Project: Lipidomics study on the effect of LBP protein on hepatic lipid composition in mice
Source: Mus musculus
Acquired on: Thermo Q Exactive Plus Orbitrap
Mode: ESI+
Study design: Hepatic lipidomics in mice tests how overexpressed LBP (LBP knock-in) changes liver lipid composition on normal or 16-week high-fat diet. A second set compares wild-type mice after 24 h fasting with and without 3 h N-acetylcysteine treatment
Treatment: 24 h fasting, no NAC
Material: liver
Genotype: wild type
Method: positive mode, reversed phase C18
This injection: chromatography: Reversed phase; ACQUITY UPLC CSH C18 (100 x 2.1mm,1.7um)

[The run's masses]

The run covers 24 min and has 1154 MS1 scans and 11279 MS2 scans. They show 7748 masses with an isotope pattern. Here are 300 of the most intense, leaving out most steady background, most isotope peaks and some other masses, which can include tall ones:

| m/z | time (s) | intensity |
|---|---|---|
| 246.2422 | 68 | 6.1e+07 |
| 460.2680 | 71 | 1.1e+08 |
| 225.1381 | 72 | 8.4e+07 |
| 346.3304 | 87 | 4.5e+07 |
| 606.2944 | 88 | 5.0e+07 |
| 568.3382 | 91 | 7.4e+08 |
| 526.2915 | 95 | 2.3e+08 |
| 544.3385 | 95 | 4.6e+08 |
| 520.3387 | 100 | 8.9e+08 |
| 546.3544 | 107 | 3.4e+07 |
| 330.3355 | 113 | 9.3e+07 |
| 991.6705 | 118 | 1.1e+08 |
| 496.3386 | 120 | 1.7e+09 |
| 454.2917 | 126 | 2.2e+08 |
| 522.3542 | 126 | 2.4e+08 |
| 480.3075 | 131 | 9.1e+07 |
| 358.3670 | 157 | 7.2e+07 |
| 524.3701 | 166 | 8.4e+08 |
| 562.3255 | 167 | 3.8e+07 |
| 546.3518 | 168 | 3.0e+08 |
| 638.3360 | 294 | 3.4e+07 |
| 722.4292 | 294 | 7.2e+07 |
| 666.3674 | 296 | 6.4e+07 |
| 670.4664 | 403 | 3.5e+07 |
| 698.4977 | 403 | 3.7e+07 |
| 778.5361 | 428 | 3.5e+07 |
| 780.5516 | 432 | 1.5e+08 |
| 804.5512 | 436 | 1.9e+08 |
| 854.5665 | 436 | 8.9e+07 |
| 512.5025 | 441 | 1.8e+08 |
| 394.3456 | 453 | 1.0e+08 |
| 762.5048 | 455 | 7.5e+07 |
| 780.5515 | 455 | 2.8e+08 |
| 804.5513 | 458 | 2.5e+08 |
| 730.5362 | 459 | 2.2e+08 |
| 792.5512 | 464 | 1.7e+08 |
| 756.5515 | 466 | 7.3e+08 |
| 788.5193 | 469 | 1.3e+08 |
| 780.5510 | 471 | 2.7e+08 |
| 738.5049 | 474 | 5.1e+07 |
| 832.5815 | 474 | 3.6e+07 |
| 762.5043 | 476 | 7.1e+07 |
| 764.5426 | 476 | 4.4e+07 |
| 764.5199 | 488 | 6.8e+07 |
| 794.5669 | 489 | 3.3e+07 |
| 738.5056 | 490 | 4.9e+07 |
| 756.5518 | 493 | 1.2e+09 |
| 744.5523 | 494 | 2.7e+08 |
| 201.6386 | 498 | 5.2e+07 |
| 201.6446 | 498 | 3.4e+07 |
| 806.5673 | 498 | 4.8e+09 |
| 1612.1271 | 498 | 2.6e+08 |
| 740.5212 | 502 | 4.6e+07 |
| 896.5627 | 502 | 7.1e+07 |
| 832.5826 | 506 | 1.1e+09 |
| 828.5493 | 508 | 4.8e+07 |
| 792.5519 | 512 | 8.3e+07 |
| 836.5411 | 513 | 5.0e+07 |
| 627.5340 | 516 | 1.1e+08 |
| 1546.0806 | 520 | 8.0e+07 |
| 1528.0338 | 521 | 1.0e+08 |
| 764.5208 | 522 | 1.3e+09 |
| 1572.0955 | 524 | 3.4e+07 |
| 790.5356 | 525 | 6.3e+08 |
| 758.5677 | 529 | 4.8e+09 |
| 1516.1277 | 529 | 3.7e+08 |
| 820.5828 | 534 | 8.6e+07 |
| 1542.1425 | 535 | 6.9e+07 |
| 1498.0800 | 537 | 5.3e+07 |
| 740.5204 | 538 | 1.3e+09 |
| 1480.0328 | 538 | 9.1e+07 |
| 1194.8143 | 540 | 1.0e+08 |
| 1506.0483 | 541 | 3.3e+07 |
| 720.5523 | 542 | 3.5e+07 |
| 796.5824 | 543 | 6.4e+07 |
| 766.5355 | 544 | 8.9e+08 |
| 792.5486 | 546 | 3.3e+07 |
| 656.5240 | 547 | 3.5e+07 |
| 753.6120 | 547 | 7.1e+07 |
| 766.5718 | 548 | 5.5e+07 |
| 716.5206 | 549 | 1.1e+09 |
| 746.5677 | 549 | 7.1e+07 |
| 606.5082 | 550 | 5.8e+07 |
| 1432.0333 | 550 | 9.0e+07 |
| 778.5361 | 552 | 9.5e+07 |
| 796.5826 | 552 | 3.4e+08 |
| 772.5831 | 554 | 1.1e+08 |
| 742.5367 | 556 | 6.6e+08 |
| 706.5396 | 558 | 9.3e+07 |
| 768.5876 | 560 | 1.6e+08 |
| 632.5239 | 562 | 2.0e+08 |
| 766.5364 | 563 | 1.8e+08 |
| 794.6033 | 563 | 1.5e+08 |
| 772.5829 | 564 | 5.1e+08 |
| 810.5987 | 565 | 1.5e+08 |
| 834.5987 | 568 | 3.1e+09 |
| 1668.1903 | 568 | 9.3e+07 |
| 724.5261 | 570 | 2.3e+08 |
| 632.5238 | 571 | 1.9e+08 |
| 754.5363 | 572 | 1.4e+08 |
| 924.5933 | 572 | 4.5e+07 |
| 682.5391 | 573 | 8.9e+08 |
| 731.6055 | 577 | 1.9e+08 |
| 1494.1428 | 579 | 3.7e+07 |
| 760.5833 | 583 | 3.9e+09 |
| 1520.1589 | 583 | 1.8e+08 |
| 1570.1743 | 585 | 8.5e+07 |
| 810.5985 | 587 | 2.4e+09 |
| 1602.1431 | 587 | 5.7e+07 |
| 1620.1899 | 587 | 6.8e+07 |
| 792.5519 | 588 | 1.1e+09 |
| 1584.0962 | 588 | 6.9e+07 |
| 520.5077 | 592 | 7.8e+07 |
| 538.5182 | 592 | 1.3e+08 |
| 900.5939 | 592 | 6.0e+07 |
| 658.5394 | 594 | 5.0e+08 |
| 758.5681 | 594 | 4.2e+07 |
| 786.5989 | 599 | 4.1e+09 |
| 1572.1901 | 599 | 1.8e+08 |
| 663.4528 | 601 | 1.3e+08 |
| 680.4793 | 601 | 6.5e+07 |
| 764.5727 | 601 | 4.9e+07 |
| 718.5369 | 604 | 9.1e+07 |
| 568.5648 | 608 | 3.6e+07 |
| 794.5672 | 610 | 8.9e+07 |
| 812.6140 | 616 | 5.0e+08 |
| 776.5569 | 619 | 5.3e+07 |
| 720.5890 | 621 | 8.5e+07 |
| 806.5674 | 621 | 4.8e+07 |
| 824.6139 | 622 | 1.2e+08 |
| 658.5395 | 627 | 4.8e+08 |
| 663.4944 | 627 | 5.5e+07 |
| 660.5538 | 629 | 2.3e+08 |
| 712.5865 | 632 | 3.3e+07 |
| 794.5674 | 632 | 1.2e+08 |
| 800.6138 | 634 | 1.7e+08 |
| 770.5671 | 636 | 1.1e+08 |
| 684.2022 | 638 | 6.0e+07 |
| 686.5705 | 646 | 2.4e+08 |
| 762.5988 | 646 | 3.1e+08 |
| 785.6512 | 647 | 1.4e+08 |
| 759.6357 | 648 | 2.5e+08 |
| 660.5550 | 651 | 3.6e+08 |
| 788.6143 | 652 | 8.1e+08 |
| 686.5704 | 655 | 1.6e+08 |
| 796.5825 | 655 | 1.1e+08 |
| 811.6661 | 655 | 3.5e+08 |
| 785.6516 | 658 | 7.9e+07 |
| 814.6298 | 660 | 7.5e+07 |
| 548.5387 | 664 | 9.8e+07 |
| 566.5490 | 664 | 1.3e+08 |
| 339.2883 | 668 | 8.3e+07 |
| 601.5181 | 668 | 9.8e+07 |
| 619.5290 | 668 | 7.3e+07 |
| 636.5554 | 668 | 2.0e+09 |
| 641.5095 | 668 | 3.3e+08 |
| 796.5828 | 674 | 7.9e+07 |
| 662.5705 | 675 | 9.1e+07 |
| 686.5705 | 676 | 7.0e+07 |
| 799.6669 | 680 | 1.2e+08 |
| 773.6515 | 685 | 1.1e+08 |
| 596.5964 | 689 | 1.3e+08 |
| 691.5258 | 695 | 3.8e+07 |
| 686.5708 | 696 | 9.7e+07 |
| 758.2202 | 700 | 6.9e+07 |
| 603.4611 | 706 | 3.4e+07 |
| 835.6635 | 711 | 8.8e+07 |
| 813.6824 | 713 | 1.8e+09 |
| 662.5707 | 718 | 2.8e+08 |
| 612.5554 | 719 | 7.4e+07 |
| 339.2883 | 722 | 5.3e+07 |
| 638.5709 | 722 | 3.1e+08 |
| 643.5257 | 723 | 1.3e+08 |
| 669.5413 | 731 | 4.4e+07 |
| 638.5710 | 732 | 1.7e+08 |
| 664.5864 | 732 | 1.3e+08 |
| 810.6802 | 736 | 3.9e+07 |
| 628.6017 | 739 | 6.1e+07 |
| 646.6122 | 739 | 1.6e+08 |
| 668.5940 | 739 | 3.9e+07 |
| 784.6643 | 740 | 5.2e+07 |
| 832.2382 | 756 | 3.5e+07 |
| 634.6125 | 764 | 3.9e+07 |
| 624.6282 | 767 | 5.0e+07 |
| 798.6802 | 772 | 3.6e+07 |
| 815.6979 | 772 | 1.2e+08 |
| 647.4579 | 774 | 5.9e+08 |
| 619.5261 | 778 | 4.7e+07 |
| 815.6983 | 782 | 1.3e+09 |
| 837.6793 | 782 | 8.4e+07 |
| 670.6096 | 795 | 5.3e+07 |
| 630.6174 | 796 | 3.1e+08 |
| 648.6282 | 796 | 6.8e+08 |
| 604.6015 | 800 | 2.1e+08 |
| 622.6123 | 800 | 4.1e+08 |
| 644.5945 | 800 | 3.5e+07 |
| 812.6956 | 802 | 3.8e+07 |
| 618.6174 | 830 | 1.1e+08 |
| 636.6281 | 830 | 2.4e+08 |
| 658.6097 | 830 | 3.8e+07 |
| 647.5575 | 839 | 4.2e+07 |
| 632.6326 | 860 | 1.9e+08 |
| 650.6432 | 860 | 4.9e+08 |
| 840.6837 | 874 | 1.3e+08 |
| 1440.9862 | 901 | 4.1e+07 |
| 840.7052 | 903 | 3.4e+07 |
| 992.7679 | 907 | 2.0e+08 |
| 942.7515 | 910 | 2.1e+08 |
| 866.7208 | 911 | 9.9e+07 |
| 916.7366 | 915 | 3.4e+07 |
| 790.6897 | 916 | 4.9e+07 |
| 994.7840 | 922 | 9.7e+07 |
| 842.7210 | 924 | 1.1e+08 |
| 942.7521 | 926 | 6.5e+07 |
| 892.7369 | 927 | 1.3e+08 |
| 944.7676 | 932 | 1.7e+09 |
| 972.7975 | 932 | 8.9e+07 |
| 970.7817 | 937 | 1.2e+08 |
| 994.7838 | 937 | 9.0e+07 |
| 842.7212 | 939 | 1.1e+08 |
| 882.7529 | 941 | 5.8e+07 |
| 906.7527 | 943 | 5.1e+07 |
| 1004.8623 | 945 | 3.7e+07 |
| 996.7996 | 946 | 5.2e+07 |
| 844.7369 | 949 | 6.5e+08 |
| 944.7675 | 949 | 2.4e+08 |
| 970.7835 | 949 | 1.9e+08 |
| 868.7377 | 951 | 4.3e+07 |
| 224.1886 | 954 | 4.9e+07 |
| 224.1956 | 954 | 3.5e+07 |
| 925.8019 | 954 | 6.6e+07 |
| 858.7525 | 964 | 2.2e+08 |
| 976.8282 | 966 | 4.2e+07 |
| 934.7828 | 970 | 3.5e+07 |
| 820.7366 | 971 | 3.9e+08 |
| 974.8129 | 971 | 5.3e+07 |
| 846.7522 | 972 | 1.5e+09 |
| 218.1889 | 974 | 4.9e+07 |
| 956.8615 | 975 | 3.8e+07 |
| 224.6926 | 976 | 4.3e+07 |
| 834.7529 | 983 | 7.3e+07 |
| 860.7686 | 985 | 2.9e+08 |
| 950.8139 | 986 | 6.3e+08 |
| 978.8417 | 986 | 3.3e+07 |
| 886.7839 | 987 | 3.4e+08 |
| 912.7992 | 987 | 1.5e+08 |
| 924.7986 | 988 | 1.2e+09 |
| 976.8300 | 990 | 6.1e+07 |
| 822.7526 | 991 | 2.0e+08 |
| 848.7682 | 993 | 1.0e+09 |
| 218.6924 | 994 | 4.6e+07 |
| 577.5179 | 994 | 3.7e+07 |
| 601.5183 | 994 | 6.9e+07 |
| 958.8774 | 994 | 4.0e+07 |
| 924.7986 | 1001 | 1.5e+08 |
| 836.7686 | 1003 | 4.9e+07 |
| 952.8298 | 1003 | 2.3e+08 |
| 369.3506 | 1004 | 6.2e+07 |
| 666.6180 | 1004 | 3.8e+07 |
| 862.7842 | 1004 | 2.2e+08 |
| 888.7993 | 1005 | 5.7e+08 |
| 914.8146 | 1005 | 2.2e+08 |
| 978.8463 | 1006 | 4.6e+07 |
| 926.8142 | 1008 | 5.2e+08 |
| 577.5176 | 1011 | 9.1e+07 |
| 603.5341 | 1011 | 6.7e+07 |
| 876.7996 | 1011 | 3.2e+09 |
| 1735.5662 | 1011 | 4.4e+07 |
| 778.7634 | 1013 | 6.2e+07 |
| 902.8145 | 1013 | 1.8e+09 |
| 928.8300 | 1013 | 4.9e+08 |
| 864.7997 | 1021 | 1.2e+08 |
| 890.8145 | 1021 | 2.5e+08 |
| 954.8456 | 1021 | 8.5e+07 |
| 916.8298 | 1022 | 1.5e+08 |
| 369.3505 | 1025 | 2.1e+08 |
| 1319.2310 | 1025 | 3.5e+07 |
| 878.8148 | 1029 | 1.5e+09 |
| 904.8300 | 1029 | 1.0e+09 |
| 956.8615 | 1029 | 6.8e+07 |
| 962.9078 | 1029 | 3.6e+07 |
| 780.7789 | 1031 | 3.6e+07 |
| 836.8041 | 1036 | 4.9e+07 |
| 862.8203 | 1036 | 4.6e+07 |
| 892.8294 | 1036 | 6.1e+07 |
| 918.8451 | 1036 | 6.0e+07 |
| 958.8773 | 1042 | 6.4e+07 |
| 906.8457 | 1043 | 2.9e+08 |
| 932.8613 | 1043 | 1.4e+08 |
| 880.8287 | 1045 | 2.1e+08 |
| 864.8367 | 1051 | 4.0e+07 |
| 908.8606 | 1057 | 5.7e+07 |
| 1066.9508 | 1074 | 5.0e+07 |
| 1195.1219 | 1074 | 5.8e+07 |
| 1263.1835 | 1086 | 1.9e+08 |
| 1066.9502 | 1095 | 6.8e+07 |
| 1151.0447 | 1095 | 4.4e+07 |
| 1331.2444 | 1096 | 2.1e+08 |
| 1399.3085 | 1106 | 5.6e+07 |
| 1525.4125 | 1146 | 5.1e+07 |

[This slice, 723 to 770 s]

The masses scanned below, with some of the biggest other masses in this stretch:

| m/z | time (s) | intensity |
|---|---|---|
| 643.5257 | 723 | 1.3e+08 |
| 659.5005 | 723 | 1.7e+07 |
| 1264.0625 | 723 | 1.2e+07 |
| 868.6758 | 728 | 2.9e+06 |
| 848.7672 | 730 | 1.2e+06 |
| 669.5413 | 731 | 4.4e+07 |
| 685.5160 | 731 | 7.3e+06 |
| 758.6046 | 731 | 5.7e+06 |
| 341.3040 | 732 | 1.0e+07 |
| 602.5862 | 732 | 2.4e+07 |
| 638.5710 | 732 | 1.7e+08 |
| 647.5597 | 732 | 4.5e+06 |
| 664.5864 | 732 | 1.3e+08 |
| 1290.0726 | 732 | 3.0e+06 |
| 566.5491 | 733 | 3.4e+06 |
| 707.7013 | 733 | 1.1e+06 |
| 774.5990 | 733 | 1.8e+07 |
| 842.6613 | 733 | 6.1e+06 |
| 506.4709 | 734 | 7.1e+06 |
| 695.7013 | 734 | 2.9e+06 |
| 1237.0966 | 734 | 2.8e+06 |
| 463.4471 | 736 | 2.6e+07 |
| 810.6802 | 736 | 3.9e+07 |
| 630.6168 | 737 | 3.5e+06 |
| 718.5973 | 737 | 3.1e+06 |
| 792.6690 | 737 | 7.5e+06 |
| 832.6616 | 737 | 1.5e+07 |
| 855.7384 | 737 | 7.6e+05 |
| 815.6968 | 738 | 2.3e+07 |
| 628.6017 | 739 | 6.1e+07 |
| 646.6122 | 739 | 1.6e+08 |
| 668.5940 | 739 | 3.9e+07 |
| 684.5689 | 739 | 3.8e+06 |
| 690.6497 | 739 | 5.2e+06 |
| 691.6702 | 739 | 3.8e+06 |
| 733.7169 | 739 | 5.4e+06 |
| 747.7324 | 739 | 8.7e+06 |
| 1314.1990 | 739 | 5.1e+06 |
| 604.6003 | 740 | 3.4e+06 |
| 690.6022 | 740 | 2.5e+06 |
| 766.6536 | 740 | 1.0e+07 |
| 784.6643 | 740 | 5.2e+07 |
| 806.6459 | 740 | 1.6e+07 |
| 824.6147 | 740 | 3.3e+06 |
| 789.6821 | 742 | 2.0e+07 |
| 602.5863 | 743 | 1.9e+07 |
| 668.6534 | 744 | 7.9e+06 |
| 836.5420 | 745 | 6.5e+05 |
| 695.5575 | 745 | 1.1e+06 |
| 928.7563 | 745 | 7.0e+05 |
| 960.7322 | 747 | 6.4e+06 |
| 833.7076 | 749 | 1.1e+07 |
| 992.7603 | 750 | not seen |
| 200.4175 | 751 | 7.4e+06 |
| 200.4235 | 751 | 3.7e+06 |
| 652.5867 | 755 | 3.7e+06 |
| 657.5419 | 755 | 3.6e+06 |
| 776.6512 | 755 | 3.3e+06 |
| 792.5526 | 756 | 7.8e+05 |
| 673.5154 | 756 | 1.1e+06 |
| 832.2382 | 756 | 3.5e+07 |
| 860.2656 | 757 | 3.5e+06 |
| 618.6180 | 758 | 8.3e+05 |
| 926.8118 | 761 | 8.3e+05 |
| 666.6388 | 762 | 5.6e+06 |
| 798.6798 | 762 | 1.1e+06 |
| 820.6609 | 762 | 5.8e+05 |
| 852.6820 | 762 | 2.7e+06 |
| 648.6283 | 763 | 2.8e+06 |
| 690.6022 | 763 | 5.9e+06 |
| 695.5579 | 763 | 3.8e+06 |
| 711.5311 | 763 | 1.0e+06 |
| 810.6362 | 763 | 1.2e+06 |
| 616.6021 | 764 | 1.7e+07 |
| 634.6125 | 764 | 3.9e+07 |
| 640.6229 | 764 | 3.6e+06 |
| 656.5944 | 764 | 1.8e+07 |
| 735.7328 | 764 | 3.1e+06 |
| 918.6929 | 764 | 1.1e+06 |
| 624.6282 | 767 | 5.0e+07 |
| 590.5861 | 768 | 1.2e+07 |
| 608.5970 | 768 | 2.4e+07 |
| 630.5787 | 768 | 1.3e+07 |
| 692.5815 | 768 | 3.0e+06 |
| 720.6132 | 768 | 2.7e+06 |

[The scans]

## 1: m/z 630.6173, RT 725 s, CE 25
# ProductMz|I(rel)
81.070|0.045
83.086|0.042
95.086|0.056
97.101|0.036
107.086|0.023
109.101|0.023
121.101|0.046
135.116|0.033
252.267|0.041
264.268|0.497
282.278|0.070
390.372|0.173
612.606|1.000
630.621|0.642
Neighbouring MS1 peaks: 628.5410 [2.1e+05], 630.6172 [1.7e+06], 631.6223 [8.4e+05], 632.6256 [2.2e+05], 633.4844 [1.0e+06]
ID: The ion is C42H80NO2+. Likely class: Sphingolipids.
Peak assignments: 81.070 C6H9+; 83.086 C6H11+; 95.086 C7H11+; 121.101 C9H13+; 612.606 C42H78NO+ (loss of H2O); 630.621 precursor

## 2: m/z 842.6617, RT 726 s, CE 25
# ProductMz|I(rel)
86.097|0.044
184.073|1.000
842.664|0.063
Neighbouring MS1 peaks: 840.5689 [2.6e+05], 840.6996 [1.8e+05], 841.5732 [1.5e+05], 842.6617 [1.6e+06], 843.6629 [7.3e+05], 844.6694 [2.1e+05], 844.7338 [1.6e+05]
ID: Likely formula C48H92NO8P ([M+H]+, ion C48H93NO8P+). Likely class: Glycerophospholipids.
Peak assignments: 86.097 C5H12N+; 184.073 C5H15NO4P+; 842.664 precursor

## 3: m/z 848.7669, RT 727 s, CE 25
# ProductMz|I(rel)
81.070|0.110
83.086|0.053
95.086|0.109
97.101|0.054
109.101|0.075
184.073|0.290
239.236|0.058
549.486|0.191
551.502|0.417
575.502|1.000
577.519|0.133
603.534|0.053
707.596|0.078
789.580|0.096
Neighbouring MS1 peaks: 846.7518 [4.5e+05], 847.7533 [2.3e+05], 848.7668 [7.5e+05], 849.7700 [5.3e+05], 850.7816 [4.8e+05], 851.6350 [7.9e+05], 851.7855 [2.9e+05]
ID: Level 3: TG 50:2 | C53H98O6 | [M+NH4]+.
Peak assignments: 81.070 C6H9+; 83.086 C6H11+; 95.086 C7H11+; 97.101 C7H13+; 109.101 C8H13+; 549.486 C35H65O4+; 551.502 C35H67O4+; 575.502 C37H67O4+; 577.519 C37H69O4+; 603.534 C39H71O4+

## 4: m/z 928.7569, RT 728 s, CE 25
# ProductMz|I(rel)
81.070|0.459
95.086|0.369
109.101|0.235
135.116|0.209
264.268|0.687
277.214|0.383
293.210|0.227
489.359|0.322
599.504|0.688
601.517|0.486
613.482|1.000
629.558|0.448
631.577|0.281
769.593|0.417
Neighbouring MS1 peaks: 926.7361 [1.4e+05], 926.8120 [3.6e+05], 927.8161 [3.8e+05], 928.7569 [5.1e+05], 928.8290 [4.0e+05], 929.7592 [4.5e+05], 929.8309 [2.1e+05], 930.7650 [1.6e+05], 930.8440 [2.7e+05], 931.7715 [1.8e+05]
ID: The ion is C57H102NO8+.
Peak assignments: 81.070 C6H9+; 95.086 C7H11+; 109.101 C8H13+; 135.116 C10H15+; 264.268 C18H34N+; 489.359 C30H49O5+; 599.504 C39H67O4+; 601.517 C39H69O4+; 613.482 C39H65O5+

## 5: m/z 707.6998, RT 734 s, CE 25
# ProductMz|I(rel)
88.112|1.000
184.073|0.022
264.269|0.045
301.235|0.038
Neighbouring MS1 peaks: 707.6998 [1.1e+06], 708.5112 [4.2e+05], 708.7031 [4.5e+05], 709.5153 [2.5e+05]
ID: Ranked ion formulas (unconfirmed): C45H91N2O3+ 0.40. Low-mass fragments fit 88.112 C5H14N+.

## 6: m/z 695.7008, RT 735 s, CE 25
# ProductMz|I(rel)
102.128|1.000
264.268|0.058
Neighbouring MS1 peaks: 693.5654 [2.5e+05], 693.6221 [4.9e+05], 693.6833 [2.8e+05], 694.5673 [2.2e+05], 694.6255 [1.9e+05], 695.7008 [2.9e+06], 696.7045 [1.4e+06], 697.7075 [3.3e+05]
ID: Ranked ion formulas (unconfirmed): C44H91N2O3+ 0.90. Top candidate: [M+H]+ of C44H90N2O3. If C44H91N2O3+: peaks explained: 264.268 C18H34N+, 102.128 C6H16N+.

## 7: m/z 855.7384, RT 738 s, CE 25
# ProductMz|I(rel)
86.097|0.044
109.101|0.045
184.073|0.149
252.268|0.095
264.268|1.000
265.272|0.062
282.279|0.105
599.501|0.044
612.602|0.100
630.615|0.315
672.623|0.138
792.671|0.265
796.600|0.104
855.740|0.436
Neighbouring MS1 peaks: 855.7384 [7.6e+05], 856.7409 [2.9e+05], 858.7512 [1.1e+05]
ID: Likely formula C50H95NO8 ([M+NH4]+, ion C50H99N2O8+).
Peak assignments: 86.097 C5H12N+; 109.101 C8H13+; 264.268 C18H34N+; 282.279 C18H36NO+; 599.501 C34H67N2O6+; 792.671 C48H90NO7+; 855.740 precursor

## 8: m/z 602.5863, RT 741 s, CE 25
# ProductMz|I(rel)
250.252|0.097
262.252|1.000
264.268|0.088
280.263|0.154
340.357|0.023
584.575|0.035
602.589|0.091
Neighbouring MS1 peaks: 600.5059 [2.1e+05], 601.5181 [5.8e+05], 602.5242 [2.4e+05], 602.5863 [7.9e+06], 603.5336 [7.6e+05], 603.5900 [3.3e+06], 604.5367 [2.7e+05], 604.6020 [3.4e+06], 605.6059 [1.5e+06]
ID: The ion is C40H76NO2+.

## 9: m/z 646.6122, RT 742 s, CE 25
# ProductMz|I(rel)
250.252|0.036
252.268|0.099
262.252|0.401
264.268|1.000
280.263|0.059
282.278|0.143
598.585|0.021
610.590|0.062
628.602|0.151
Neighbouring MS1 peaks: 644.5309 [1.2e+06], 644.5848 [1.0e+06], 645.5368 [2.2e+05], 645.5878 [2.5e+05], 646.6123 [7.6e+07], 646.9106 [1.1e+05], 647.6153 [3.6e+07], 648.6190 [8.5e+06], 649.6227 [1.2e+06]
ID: Lipid: Cer 42:3;O2 (C42H79NO3, [M+H]+).
Peak assignments: 252.268 C17H34N+; 262.252 C18H32N+; 264.268 C18H34N+; 280.263 C18H34NO+; 628.602 C42H78NO2+ (loss of H2O)

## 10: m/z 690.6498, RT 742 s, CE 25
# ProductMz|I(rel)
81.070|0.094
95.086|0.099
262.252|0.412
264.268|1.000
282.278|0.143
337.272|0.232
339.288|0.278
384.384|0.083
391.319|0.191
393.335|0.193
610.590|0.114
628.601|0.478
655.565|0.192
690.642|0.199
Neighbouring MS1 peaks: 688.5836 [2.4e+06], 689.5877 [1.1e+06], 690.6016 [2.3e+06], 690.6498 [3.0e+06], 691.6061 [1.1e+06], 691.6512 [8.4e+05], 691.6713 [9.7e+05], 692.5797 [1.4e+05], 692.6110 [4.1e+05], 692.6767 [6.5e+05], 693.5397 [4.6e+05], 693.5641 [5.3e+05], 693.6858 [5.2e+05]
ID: Low-mass fragments fit 95.086 C7H11+, 81.070 C6H9+.

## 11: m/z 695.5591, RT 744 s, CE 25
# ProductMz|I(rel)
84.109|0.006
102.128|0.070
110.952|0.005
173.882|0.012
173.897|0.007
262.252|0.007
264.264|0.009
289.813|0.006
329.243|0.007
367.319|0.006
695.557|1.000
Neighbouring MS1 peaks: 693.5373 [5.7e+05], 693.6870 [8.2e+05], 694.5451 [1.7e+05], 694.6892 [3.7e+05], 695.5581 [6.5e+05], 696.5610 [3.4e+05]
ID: Ion formula probably C43H76NaO5+. This ion alone may not settle the call.

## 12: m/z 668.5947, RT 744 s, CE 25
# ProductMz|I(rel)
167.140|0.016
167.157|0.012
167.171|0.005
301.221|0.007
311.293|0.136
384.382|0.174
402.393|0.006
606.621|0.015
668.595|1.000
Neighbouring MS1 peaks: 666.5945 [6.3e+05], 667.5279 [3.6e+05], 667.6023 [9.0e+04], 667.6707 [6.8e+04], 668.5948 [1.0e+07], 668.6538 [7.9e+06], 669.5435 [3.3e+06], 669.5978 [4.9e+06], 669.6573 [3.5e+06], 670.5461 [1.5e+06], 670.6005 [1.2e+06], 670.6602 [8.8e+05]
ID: Appears at about the same time as scan 9, and the two masses fit one molecule, C42H79NO3, as [M+H]+ there and [M+Na]+ here. That would make the ion C42H79NNaO3+.

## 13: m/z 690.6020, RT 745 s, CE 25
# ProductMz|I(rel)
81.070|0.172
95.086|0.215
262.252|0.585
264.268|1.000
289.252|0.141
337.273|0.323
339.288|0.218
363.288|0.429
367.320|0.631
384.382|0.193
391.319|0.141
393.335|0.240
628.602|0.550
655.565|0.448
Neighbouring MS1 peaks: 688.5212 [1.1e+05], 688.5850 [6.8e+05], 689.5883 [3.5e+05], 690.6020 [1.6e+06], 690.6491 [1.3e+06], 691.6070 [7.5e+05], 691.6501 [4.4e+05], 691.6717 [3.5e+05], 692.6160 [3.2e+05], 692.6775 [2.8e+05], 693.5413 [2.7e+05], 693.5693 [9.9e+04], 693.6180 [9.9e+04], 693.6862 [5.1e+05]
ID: Ion formula probably C43H80NO5+. Likely class: Glycerolipids.
Peak assignments: 81.070 C6H9+; 95.086 C7H11+; 262.252 C18H32N+; 264.268 C18H34N+; 363.288 C23H39O3+; 367.320 C23H43O3+; 391.319 C25H43O3+; 393.335 C25H45O3+; 628.602 C42H78NO2+ (loss of CH2O3); 655.565 C43H75O4+ (loss of H2O + NH3)

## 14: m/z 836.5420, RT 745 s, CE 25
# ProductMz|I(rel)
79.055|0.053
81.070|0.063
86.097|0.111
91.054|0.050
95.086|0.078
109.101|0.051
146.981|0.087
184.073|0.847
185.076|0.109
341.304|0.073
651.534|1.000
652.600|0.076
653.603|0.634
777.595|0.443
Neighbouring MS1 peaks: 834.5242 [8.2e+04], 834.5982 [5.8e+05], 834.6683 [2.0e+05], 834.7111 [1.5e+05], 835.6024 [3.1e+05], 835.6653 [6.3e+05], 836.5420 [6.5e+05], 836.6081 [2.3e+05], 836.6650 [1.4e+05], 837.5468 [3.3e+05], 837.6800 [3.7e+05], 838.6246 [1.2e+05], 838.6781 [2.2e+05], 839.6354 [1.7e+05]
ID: The ion is C46H79NO10P+.

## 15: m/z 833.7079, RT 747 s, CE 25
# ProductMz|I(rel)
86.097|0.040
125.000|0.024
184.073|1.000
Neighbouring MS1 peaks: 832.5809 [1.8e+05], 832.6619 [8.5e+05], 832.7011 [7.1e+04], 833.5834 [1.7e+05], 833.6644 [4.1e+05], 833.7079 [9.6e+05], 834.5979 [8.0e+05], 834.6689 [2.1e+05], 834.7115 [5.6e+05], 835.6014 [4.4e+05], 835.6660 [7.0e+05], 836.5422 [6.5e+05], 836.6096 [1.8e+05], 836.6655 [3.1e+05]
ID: Likely the lipid SM 42:0;O3 (C47H97N2O7P, [M+H]+).
Peak assignments: 86.097 C5H12N+; 184.073 C5H15NO4P+

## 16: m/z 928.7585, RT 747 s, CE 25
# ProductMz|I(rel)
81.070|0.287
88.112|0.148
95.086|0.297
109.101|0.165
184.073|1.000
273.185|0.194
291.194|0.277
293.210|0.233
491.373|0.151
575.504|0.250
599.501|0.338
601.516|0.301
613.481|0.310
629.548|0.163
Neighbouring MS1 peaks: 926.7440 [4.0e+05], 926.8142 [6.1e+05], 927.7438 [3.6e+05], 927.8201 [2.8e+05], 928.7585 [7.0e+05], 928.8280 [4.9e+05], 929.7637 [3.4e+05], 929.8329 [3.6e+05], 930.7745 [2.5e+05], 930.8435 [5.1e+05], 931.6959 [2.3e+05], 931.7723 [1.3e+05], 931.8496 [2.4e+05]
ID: Low-mass fragments fit 109.101 C8H13+, 95.086 C7H11+, 88.112 C5H14N+, 81.070 C6H9+.

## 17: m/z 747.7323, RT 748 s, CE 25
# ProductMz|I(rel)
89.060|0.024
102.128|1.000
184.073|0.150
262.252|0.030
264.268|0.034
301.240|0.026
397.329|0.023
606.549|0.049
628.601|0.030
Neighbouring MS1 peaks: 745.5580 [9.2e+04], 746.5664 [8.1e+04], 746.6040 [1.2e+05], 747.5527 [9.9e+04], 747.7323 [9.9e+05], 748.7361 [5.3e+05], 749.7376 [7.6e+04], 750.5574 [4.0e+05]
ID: Ranked ion formulas (unconfirmed): C48H95N2O3+ 0.72. Top candidate: [M+H]+ of C48H94N2O3. Low-mass fragments fit 102.128 C6H16N+.

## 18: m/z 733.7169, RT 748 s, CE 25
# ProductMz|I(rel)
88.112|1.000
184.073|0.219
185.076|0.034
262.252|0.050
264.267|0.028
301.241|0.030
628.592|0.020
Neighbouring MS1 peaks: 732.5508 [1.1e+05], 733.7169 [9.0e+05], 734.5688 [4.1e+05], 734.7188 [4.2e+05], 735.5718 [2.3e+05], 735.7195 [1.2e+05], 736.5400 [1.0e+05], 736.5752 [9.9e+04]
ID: Ranked ion formulas (unconfirmed): C47H93N2O3+ 0.52. Top candidate: [M+H]+ of C47H92N2O3. If C47H93N2O3+: fragment formulas: 262.252 C18H32N+, 88.112 C5H14N+.

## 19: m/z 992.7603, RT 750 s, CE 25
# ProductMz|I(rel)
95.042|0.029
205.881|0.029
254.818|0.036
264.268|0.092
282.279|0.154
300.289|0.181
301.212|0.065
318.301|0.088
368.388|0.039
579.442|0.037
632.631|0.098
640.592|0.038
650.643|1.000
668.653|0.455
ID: Likely formula C54H105NO14 ([M+H]+, ion C54H106NO14+). Likely class: Sphingolipids.
Peak assignments: 264.268 C18H34N+; 282.279 C18H36NO+; 300.289 C18H38NO2+; 318.301 C18H40NO3+; 650.643 C42H84NO3+

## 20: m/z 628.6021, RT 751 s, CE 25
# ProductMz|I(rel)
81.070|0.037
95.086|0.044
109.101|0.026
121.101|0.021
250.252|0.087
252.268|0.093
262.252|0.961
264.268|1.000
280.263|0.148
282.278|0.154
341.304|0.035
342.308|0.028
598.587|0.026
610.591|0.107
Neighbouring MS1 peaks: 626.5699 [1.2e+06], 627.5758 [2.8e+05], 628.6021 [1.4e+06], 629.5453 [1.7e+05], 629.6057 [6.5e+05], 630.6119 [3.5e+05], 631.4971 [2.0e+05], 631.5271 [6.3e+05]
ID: Comes out with scan 9, and the two masses fit one molecule, C42H79NO3, as [M+H]+ there and [M+H-H2O]+ here. So this ion is probably C42H78NO2+.
Peak assignments: 95.086 C7H11+; 250.252 C17H32N+; 252.268 C17H34N+; 262.252 C18H32N+; 282.278 C18H36NO+; 610.591 C42H76NO+ (loss of H2O)

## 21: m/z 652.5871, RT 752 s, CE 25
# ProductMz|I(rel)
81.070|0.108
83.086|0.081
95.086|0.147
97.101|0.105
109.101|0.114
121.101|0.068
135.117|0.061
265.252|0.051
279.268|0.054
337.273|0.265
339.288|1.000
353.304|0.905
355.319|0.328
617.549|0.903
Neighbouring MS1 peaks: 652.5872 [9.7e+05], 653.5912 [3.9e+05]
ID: The fragments point to diacylglycerol: DG 18:1_19:1, C40H74O5, [M+NH4]+.
Peak assignments: 81.070 C6H9+; 83.086 C6H11+; 95.086 C7H11+; 97.101 C7H13+; 109.101 C8H13+; 121.101 C9H13+; 135.117 C10H15+; 265.252 C18H33O+; 279.268 C19H35O+; 353.304 C22H41O3+; 617.549 C40H73O4+ (loss of H2O + NH3)

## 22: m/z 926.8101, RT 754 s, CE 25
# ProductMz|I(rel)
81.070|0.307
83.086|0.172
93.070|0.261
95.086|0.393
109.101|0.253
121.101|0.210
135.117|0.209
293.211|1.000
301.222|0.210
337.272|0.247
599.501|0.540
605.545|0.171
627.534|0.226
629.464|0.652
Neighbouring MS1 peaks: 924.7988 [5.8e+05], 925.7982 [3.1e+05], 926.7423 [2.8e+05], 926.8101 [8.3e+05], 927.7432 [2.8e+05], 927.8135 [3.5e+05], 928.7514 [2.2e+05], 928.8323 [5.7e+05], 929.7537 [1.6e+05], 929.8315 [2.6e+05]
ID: Likely formula C59H104O6 ([M+NH4]+, ion C59H108NO6+).
Peak assignments: 81.070 C6H9+; 83.086 C6H11+; 93.070 C7H9+; 95.086 C7H11+; 109.101 C8H13+; 121.101 C9H13+; 135.117 C10H15+; 293.211 C18H29O3+; 627.534 C41H71O4+

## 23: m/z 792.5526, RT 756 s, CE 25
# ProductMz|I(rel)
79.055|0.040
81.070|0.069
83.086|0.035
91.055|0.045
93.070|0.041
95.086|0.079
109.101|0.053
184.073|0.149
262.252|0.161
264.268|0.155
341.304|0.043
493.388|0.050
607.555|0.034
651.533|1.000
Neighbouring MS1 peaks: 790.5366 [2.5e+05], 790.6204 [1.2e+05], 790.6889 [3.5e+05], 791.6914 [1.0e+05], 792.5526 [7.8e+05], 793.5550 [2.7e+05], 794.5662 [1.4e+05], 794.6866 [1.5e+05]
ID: The ion is C45H79NO8P+.

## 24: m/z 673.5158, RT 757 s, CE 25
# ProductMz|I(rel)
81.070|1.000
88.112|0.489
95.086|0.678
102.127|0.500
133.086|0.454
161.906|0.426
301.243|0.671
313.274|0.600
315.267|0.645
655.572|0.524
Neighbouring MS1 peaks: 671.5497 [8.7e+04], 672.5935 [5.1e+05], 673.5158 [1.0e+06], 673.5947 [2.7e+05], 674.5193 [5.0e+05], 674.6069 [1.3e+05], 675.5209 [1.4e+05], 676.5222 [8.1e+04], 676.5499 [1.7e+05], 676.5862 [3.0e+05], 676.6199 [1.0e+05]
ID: Elutes with scan 21, and the two masses fit one molecule, C40H74O5, as [M+NH4]+ there and [M+K]+ here. So this ion is probably C40H74KO5+.
Peak assignments: 81.070 C6H9+; 95.086 C7H11+; 313.274 C19H37O3+; 315.267 C22H35O+

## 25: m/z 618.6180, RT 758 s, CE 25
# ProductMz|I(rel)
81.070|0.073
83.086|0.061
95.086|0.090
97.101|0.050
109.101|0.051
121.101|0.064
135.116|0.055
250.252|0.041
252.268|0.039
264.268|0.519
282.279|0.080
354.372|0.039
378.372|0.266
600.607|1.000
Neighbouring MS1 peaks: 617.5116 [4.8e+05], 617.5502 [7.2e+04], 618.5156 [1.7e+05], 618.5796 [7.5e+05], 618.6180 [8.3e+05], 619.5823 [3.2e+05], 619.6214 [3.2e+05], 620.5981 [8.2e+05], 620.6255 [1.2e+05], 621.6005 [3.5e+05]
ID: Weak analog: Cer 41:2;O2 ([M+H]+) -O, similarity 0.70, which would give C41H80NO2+. Ranked ion formulas (unconfirmed): C41H80NO2+ 0.96. If C41H80NO2+: assigned product ions: 600.607 C41H78NO+, 282.279 C18H36NO+, 264.268 C18H34N+, 250.252 C17H32N+, 135.116 C10H15+, 121.101 C9H13+, 109.101 C8H13+, 97.101 C7H13+, 95.086 C7H11+, 83.086 C6H11+, 81.070 C6H9+. The spectrum may be mixed.

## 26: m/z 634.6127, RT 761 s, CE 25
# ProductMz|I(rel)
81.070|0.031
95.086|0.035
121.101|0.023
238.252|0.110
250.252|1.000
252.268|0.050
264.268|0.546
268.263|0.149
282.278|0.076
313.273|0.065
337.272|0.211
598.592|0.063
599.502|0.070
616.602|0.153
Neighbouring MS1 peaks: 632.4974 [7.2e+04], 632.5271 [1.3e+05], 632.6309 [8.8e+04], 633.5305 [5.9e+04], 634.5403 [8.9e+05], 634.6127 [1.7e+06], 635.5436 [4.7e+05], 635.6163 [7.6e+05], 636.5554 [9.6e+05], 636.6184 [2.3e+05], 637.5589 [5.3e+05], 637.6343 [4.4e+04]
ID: Cer 41:2;O2, C41H79NO3, [M+H]+; ceramide by its class-specific fragments.
Peak assignments: 250.252 C17H32N+; 252.268 C17H34N+; 264.268 C18H34N+; 268.263 C17H34NO+; 313.273 C19H37O3+; 598.592 C41H76NO+ (loss of 2 H2O); 616.602 C41H78NO2+ (loss of H2O)

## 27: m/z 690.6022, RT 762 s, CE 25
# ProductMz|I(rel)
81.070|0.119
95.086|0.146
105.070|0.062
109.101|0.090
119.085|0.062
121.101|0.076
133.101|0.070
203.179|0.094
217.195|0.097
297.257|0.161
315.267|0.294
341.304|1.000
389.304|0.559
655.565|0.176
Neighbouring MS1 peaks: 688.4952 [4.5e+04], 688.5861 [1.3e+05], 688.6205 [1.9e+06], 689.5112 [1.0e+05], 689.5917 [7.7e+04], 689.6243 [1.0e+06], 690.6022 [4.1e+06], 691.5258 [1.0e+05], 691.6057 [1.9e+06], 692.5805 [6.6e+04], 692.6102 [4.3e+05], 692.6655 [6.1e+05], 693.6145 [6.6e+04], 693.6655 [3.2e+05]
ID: Fragments are those of a diacylglycerol. Mass fits DG 18:0_22:4, C43H76O5, as [M+NH4]+.
Peak assignments: 81.070 C6H9+; 95.086 C7H11+; 105.070 C8H9+; 109.101 C8H13+; 119.085 C9H11+; 121.101 C9H13+; 133.101 C10H13+; 203.179 C15H23+; 217.195 C16H25+; 315.267 C22H35O+; 389.304 C25H41O3+; 655.565 C43H75O4+ (loss of H2O + NH3)

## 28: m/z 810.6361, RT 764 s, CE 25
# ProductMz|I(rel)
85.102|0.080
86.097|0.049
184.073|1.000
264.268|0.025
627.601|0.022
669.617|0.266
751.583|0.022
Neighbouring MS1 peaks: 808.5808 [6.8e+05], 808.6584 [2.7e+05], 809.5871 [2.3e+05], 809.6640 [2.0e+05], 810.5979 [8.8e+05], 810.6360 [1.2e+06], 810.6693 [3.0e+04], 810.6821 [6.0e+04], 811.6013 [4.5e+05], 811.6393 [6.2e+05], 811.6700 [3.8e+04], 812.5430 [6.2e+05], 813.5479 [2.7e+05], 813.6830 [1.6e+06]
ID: The ion is C47H89NO7P+. Likely class: Glycerophospholipids.
Peak assignments: 85.102 C6H13+; 86.097 C5H12N+; 184.073 C5H15NO4P+; 669.617 C45H81O3+ (loss of C2H8NO4P)

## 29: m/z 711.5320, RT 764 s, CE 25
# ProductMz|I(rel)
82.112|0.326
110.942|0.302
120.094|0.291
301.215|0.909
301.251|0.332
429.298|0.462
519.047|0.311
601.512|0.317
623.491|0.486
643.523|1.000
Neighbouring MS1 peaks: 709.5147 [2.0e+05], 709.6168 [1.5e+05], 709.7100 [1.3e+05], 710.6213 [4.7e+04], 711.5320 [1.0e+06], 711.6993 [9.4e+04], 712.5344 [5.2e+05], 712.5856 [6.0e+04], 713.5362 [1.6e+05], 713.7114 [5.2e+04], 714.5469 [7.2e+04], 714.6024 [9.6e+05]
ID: Comes out with scan 27, and the two masses fit one molecule, C43H76O5, as [M+NH4]+ there and [M+K]+ here. So this ion is probably C43H76KO5+.

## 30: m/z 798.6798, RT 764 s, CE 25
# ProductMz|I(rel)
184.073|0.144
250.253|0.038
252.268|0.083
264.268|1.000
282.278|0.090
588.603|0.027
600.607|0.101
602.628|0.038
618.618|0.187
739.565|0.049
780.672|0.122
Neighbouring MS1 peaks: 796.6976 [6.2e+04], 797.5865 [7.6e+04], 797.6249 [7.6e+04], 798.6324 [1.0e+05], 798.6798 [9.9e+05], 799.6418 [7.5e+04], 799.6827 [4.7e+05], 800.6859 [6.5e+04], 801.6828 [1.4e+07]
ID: [M+H]+ of HexCer 18:1;O2/23:0, C47H91NO8 (rule-based lipid annotation).
Peak assignments: 252.268 C17H34N+; 264.268 C18H34N+; 600.607 C41H78NO+ (loss of C6H14O7); 618.618 C41H80NO2+ (loss of C6H12O6); 780.672 C47H90NO7+ (loss of H2O)

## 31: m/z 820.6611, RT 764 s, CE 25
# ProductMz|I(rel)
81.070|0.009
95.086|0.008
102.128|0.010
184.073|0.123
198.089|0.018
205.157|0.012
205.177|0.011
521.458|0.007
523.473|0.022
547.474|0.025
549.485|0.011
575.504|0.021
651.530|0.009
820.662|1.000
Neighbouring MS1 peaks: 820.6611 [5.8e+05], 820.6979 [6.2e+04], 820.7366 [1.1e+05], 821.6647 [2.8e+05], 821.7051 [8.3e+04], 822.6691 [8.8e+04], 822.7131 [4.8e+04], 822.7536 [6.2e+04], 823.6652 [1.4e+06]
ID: Elutes with scan 30, and the two masses fit one molecule, C47H91NO8, as [M+H]+ there and [M+Na]+ here. Without that clue: Low-mass fragments fit 102.128 C6H16N+, 95.086 C7H11+, 81.070 C6H9+.

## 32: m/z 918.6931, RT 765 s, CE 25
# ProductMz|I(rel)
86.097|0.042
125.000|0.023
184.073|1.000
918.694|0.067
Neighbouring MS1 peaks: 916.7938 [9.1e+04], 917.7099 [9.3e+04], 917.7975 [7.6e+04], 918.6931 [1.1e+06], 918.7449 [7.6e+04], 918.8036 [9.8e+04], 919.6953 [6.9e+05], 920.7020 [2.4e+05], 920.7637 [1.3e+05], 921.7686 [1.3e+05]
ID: Likely formula C54H96NO8P ([M+H]+, ion C54H97NO8P+). Likely class: Glycerophospholipids.
Peak assignments: 86.097 C5H12N+; 184.073 C5H15NO4P+; 918.694 precursor

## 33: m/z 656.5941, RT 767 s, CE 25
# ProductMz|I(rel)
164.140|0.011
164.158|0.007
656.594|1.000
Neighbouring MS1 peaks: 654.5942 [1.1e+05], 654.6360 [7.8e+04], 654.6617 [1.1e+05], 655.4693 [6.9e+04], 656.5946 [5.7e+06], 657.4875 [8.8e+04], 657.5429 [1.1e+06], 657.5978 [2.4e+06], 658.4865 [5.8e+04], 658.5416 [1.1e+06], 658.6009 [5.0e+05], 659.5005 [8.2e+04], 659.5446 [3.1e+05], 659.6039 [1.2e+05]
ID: Comes out with scan 26, and the two masses fit one molecule, C41H79NO3, as [M+H]+ there and [M+Na]+ here. The ion is then C41H79NNaO3+.

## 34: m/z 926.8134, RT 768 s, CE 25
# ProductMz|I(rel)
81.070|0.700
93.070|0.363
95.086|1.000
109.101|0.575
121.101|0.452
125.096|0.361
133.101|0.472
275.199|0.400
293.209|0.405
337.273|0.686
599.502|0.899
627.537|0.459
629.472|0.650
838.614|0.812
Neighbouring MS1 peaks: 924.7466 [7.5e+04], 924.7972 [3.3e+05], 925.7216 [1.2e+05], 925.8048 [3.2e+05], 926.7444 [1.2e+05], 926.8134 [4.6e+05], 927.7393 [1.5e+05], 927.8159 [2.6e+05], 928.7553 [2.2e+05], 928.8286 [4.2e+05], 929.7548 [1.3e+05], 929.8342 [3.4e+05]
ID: The ion is C59H108NO6+. Likely class: Glycerolipids.
Peak assignments: 81.070 C6H9+; 93.070 C7H9+; 95.086 C7H11+; 109.101 C8H13+; 121.101 C9H13+; 125.096 C8H13O+; 133.101 C10H13+; 337.273 C21H37O3+; 599.502 C39H67O4+; 627.537 C41H71O4+

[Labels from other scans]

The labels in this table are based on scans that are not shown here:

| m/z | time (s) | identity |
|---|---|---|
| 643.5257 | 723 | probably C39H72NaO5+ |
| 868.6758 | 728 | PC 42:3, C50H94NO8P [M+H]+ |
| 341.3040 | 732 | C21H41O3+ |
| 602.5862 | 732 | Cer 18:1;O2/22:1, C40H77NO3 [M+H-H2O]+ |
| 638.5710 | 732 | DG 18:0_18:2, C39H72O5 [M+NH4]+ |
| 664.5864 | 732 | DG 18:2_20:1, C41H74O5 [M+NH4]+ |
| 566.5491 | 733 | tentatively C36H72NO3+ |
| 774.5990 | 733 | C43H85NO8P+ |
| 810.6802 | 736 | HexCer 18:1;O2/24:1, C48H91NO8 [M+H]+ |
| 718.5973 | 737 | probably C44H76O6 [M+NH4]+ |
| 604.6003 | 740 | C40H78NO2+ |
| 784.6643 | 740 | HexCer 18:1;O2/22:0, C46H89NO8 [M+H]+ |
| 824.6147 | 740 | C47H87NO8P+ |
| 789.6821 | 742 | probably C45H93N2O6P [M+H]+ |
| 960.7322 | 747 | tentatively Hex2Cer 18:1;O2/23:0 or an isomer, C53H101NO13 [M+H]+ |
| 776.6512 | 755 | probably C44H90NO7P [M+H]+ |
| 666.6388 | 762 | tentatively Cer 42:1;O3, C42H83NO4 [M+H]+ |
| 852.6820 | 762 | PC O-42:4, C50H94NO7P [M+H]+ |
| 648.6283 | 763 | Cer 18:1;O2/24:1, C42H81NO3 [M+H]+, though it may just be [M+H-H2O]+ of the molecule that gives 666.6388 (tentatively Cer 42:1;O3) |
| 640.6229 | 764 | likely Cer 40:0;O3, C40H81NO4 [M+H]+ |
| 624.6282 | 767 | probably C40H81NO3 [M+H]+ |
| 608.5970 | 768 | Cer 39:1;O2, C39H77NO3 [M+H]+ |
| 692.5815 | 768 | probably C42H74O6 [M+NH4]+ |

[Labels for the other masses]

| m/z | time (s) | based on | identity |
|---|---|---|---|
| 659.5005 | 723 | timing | probably [M+K]+ of the molecule that gives 643.5257 (C39H72O5) |
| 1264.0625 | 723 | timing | probably [2M+Na]+ of the molecule that gives 643.5257 (C39H72O5) |
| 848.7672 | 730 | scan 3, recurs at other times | TG 50:2, C53H98O6 [M+NH4]+ (perhaps background, or a peak's tail) |
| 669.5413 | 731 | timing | probably [M+Na]+ of the molecule that gives 664.5864 (DG 18:2_20:1) |
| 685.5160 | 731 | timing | probably [M+K]+ of the molecule that gives 664.5864 (DG 18:2_20:1) |
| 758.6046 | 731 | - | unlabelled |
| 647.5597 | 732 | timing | probably [M+H]+ of the molecule that gives 664.5864 (DG 18:2_20:1) |
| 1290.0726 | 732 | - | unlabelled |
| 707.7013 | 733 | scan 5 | unlabelled |
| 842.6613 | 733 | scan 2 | probably C48H92NO8P [M+H]+ |
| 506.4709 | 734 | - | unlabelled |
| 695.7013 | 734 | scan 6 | unlabelled |
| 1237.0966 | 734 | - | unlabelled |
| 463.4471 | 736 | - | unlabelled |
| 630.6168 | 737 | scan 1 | C42H80NO2+ |
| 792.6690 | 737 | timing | probably [M+H-H2O]+ of the molecule that gives 810.6802 (HexCer 18:1;O2/24:1) |
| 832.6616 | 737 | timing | probably [M+Na]+ of the molecule that gives 810.6802 (HexCer 18:1;O2/24:1) |
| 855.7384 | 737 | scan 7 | probably C50H95NO8 [M+NH4]+ |
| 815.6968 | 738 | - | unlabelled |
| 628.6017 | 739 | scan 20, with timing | probably [M+H-H2O]+ of the molecule that gives 646.6122 (Cer 42:3;O2) |
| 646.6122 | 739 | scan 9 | Cer 42:3;O2, C42H79NO3 [M+H]+ |
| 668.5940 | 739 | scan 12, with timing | probably [M+Na]+ of the molecule that gives 646.6122 (Cer 42:3;O2) |
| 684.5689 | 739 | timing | probably [M+K]+ of the molecule that gives 646.6122 (Cer 42:3;O2) |
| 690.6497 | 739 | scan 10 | unlabelled |
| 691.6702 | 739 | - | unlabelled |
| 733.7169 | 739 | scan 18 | unlabelled |
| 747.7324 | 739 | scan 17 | unlabelled |
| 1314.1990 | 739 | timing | probably [2M+Na]+ of the molecule that gives 646.6122 (Cer 42:3;O2) |
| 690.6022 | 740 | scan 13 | tentatively C43H80NO5+ |
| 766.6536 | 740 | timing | probably [M+H-H2O]+ of the molecule that gives 784.6643 (HexCer 18:1;O2/22:0) |
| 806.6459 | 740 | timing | probably [M+Na]+ of the molecule that gives 784.6643 (HexCer 18:1;O2/22:0) |
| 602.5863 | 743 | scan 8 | probably C40H76NO2+ |
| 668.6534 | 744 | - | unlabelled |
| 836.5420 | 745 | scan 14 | probably C46H79NO10P+ |
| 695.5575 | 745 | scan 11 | tentatively C43H76NaO5+ |
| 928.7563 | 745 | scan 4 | C57H102NO8+ |
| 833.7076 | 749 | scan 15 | likely SM 42:0;O3, C47H97N2O7P [M+H]+ |
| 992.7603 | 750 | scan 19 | probably C54H105NO14 [M+H]+ (not in the survey scan, so doubtful) |
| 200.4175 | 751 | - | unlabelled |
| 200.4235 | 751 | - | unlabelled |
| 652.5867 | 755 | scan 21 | DG 18:1_19:1, C40H74O5 [M+NH4]+ |
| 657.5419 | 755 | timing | probably [M+Na]+ of the molecule that gives 652.5867 (DG 18:1_19:1) |
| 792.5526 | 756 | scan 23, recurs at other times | probably C45H79NO8P+ (perhaps background, or a peak's tail) |
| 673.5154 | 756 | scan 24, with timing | probably [M+K]+ of the molecule that gives 652.5867 (DG 18:1_19:1) |
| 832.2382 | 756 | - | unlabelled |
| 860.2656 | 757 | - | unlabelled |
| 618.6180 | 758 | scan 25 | unlabelled |
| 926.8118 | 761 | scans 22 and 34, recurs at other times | probably C59H104O6 [M+NH4]+ (perhaps background, or a peak's tail) |
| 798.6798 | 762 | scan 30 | HexCer 18:1;O2/23:0, C47H91NO8 [M+H]+ |
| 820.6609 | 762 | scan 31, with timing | probably [M+Na]+ of the molecule that gives 798.6798 (HexCer 18:1;O2/23:0) |
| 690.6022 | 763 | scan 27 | DG 18:0_22:4, C43H76O5 [M+NH4]+ |
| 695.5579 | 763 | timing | probably [M+Na]+ of the molecule that gives 690.6022 (DG 18:0_22:4) |
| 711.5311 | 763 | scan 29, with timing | probably [M+K]+ of the molecule that gives 690.6022 (DG 18:0_22:4) |
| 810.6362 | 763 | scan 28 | C47H89NO7P+ |
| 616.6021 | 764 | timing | probably [M+H-H2O]+ of the molecule that gives 634.6125 (Cer 41:2;O2) |
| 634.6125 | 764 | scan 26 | Cer 41:2;O2, C41H79NO3 [M+H]+ |
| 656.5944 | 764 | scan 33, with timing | probably [M+Na]+ of the molecule that gives 634.6125 (Cer 41:2;O2) |
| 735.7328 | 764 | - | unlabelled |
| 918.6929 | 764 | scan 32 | probably C54H96NO8P [M+H]+ |
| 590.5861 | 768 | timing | probably [M+H-H2O]+ of the molecule that gives 608.5970 (Cer 39:1;O2) |
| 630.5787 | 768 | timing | probably [M+Na]+ of the molecule that gives 608.5970 (Cer 39:1;O2) |
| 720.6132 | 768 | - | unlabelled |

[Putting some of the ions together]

- At 723 s, 3 masses probably come from one molecule, C39H72O5: 643.5257 [M+Na]+, 659.5005 [M+K]+ and 1264.0625 [2M+Na]+.
- At 732 s, 4 masses probably come from one molecule, DG 18:2_20:1 (C41H74O5): 664.5864 [M+NH4]+, 647.5597 [M+H]+, 669.5413 [M+Na]+ and 685.5160 [M+K]+.
- At 736 s, 3 masses probably come from one molecule, HexCer 18:1;O2/24:1 (C48H91NO8): 810.6802 [M+H]+, 832.6616 [M+Na]+ and 792.6690 [M+H-H2O]+.
- At 739 s, 5 masses probably come from one molecule, Cer 42:3;O2 (C42H79NO3): 646.6122 [M+H]+, 668.5940 [M+Na]+, 684.5689 [M+K]+, 628.6017 [M+H-H2O]+ and 1314.1990 [2M+Na]+.
- At 740 s, 3 masses probably come from one molecule, HexCer 18:1;O2/22:0 (C46H89NO8): 784.6643 [M+H]+, 806.6459 [M+Na]+ and 766.6536 [M+H-H2O]+.
- At 755 s, 3 masses probably come from one molecule, DG 18:1_19:1 (C40H74O5): 652.5867 [M+NH4]+, 657.5419 [M+Na]+ and 673.5154 [M+K]+.
- At 762 s, 2 masses probably come from one molecule, HexCer 18:1;O2/23:0 (C47H91NO8): 798.6798 [M+H]+ and 820.6609 [M+Na]+.
- At 763 s, 3 masses probably come from one molecule, DG 18:0_22:4 (C43H76O5): 690.6022 [M+NH4]+, 695.5579 [M+Na]+ and 711.5311 [M+K]+.
- At 764 s, 3 masses probably come from one molecule, Cer 41:2;O2 (C41H79NO3): 634.6125 [M+H]+, 656.5944 [M+Na]+ and 616.6021 [M+H-H2O]+.
- At 768 s, 3 masses probably come from one molecule, Cer 39:1;O2 (C39H77NO3): 608.5970 [M+H]+, 630.5787 [M+Na]+ and 590.5861 [M+H-H2O]+.